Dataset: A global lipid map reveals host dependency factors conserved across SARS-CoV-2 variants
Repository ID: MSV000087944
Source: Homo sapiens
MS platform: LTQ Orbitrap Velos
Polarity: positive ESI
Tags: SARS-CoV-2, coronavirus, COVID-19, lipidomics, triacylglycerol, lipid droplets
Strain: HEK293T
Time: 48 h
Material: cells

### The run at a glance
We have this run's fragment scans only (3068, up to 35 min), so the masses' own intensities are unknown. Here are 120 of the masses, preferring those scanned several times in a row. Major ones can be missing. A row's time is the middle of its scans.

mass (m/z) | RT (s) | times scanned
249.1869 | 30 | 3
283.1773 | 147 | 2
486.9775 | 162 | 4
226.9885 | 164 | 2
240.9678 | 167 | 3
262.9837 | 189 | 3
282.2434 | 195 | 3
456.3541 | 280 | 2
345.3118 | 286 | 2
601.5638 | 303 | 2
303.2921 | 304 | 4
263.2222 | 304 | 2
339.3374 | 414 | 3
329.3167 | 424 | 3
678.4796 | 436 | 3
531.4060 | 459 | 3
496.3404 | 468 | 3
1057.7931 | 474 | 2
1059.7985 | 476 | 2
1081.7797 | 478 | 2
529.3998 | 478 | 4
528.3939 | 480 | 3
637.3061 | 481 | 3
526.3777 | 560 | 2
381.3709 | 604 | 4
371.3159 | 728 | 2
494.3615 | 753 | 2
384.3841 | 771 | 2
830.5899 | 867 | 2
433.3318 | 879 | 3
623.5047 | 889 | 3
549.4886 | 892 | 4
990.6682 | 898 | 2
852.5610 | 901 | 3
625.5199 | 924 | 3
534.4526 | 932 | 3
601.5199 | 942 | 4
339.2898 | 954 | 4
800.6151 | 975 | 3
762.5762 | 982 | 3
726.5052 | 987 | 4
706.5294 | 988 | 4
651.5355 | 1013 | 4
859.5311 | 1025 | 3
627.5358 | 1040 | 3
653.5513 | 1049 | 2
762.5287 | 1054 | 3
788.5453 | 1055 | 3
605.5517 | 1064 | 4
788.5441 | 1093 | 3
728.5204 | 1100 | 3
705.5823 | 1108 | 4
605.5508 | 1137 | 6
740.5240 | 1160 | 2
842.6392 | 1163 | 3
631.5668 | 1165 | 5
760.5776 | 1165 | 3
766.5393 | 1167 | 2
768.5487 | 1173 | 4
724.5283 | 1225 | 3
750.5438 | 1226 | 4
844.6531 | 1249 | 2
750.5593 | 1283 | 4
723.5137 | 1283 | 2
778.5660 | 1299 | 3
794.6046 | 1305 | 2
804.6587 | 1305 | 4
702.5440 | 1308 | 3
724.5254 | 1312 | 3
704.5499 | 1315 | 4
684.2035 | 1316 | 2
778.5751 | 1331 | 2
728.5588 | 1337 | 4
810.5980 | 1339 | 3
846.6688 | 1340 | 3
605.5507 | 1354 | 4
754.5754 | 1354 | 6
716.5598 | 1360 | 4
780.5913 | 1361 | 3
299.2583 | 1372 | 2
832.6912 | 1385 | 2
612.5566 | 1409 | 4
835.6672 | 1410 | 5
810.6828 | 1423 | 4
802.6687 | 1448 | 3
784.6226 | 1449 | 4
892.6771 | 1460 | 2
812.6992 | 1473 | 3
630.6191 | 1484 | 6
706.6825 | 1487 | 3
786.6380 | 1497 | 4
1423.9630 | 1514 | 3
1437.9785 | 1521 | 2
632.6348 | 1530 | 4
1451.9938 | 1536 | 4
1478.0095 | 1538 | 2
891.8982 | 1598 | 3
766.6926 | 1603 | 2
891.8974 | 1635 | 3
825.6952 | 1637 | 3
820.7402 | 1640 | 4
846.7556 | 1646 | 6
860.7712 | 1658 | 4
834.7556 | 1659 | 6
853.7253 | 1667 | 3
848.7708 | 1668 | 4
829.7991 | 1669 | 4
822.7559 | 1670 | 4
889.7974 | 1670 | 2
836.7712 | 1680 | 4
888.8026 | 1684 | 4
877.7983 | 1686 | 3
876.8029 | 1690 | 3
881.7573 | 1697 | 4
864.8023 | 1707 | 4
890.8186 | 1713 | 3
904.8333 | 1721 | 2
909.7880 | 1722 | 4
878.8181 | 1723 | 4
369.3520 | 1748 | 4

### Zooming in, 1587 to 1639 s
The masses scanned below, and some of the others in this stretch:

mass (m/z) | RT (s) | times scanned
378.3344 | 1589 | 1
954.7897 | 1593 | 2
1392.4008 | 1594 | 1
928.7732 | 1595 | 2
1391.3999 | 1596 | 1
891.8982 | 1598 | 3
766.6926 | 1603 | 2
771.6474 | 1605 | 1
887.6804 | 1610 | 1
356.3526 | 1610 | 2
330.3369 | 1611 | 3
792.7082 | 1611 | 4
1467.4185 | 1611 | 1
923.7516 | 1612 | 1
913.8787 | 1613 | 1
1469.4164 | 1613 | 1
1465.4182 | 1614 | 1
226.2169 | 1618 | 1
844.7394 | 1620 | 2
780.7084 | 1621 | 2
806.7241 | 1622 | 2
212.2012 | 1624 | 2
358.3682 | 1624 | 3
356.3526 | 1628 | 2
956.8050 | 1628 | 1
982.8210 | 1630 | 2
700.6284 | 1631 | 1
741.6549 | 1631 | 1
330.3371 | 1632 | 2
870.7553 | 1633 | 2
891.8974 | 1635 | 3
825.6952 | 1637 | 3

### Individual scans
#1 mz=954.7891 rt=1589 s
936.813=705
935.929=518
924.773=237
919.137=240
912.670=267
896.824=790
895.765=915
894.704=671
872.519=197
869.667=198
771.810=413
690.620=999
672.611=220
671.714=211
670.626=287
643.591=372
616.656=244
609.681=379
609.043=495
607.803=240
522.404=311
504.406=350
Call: Ion formula probably C56H109NO8P+. Another ion of the same compound would help confirm this.

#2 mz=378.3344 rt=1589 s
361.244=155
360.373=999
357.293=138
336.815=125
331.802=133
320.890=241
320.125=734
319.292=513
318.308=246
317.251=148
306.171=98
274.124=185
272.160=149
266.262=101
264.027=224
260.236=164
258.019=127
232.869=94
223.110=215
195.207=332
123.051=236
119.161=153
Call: Ion formula probably C22H45NNaO2+. Another ion of the same compound would help confirm this. Some main peaks are unassigned, so the spectrum may be mixed.

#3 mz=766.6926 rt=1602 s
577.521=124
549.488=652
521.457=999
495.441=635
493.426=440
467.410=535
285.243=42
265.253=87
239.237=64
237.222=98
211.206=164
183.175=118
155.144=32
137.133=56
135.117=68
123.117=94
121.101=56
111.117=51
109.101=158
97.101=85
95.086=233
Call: [M+NH4]+ of TG 44:1, C47H88O6 (rule-based lipid annotation).
Peak assignments: 95.086: C7H11+ | 97.101: C7H13+ | 109.101: C8H13+ | 111.117: C8H15+ | 121.101: C9H13+ | 123.117: C9H15+ | 135.117: C10H15+ | 137.133: C10H17+ | 183.175: C12H23O+ | 211.206: C14H27O+ | 237.222: C16H29O+ | 239.237: C16H31O+ | 265.253: C18H33O+ | 285.243: C17H33O3+ | 467.410: C29H55O4+ | 493.426: C31H57O4+ | 495.441: C31H59O4+ | 521.457: C33H61O4+ | 549.488: C35H65O4+ | 577.521: C37H69O4+

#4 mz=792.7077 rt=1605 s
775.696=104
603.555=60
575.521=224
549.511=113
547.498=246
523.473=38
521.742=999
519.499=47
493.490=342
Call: Composition C49H94NO6+; not identified further. This scan alone may not settle the call. Some main peaks are unassigned, so the spectrum may be mixed.

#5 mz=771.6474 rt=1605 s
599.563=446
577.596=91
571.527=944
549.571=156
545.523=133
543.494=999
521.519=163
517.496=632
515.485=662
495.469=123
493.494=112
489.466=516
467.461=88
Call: Elutes with scan 3, and the two masses fit one molecule, C47H88O6, as [M+NH4]+ there and [M+Na]+ here. The ion is then C47H88NaO6+.

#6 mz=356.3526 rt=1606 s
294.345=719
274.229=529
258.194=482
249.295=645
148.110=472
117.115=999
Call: Composition C22H46NO2+; not identified further.

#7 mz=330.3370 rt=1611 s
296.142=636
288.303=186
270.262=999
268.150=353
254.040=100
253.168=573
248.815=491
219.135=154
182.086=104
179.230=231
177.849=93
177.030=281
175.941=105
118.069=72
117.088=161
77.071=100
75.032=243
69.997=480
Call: Composition C20H44NO2+; not identified further. Some main peaks are unassigned, so the spectrum may be mixed.

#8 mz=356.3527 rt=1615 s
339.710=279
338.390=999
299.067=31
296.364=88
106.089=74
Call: Composition C22H46NO2+; not identified further. Some main peaks are unassigned, so the spectrum may be mixed.

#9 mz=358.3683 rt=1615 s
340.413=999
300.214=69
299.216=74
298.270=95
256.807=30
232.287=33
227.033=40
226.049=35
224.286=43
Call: Ion formula probably C22H48NO2+. Some main peaks are unassigned, so the spectrum may be mixed.

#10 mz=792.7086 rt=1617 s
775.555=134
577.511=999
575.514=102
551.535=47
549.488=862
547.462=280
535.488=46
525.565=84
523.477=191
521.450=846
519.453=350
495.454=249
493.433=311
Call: Composition C49H94NO6+; not identified further.

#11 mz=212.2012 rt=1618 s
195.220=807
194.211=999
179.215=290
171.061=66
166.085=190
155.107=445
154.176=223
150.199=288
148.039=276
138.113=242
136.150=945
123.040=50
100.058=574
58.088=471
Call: Ion formula probably C13H26NO+. Some main peaks are unassigned, so the spectrum may be mixed.

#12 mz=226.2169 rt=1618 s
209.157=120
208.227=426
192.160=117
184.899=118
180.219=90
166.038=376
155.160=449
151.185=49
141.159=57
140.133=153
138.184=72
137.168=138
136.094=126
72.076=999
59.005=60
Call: Ion formula probably C14H28NO+. This scan alone may not settle the call. Some main peaks are unassigned, so the spectrum may be mixed.

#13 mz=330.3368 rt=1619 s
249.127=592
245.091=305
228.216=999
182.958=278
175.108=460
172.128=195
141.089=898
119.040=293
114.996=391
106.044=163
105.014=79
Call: Ion formula probably C20H44NO2+. Some main peaks are unassigned, so the spectrum may be mixed.

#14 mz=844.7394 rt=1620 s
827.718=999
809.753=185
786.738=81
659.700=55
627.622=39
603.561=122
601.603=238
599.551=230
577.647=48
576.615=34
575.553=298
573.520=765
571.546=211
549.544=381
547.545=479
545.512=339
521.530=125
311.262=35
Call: Composition C53H98NO6+; not identified further.

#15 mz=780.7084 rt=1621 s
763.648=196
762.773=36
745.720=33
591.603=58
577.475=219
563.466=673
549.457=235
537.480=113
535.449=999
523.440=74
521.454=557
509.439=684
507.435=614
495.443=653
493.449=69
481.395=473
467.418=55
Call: Composition C48H94NO6+; not identified further. Some main peaks are unassigned, so the spectrum may be mixed.

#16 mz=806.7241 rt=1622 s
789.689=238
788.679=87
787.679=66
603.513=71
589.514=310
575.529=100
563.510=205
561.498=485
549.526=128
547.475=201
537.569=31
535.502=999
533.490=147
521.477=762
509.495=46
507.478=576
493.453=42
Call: Composition C50H96NO6+; not identified further.

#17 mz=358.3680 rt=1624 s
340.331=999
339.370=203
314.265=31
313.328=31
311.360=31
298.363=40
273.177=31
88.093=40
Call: Ion formula probably C22H48NO2+.

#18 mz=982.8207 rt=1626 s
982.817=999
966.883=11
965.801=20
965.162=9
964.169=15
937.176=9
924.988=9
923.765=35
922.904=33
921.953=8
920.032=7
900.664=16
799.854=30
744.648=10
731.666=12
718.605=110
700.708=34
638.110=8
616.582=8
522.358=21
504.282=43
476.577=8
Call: Ion formula probably C58H113NO8P+. Another ion of the same compound would help confirm this.

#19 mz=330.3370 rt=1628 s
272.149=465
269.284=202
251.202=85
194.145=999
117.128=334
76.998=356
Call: Composition C20H44NO2+; not identified further. Some main peaks are unassigned, so the spectrum may be mixed.

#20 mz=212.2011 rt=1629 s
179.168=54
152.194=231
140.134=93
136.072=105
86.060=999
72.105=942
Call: Ion formula probably C13H26NO+. This scan alone may not settle the call. Some main peaks are unassigned, so the spectrum may be mixed.

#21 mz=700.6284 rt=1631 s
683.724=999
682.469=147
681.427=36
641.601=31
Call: Ion formula probably C42H86NO4S+. This scan alone may not settle the call. Some main peaks are unassigned, so the spectrum may be mixed.

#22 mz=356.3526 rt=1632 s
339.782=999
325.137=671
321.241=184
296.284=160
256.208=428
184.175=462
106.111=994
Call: Composition C22H46NO2+; not identified further. Some main peaks are unassigned, so the spectrum may be mixed.

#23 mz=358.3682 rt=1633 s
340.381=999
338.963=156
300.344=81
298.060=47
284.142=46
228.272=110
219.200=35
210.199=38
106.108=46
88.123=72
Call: Ion formula probably C22H48NO2+. Some main peaks are unassigned, so the spectrum may be mixed.

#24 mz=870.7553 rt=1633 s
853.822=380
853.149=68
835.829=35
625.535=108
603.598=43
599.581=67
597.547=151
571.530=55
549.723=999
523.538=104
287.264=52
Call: Ion formula probably C55H100NO6+.

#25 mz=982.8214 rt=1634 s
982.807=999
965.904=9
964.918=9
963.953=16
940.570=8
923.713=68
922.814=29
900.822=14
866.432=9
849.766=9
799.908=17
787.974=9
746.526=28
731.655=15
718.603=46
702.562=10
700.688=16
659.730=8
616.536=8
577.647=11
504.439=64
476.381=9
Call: Composition C58H113NO8P+; not identified further. Another ion of the same compound would help confirm this.

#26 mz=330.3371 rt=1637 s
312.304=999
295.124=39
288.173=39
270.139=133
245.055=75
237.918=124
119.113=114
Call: Composition C20H44NO2+; not identified further. This scan alone may not settle the call.

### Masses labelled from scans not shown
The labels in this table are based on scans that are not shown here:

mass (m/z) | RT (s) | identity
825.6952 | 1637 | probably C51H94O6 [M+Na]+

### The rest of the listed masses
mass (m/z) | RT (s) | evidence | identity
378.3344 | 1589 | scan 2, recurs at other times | tentatively C22H45NNaO2+ (the spectrum may be mixed) (perhaps background, or a peak's tail)
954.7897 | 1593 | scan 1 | tentatively C56H109NO8P+
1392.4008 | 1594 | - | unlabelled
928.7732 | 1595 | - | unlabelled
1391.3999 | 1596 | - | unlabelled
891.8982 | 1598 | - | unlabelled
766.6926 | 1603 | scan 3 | TG 44:1, C47H88O6 [M+NH4]+
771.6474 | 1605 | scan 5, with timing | probably [M+Na]+ of the molecule that gives 766.6926 (TG 44:1)
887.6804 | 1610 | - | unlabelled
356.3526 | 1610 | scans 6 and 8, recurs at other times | probably C22H46NO2+ (perhaps background, or a peak's tail)
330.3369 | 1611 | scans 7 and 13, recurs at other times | probably C20H44NO2+ (the spectrum may be mixed) (perhaps background, or a peak's tail)
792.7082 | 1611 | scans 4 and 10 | probably C49H94NO6+ (the spectrum may be mixed)
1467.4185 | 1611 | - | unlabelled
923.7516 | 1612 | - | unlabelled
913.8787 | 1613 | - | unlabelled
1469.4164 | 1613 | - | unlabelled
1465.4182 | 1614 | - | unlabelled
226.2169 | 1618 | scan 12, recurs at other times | tentatively C14H28NO+ (the spectrum may be mixed) (perhaps background, or a peak's tail)
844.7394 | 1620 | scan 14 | probably C53H98NO6+
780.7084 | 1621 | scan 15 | probably C48H94NO6+ (the spectrum may be mixed)
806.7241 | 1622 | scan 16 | probably C50H96NO6+
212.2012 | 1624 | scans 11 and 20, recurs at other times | tentatively C13H26NO+ (the spectrum may be mixed) (perhaps background, or a peak's tail)
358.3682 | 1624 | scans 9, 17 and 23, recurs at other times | tentatively C22H48NO2+ (the spectrum may be mixed) (perhaps background, or a peak's tail)
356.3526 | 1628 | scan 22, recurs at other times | probably C22H46NO2+ (the spectrum may be mixed) (perhaps background, or a peak's tail)
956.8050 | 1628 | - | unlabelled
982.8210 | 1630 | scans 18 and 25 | tentatively C58H113NO8P+
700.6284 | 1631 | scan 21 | tentatively C42H86NO4S+ (the spectrum may be mixed)
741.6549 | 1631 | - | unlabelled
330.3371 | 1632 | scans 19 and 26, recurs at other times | probably C20H44NO2+ (the spectrum may be mixed) (perhaps background, or a peak's tail)
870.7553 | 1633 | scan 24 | tentatively C55H100NO6+
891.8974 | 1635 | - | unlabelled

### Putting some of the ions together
- At 1603 s, 2 masses probably come from one molecule, TG 44:1 (C47H88O6): 766.6926 [M+NH4]+ and 771.6474 [M+Na]+.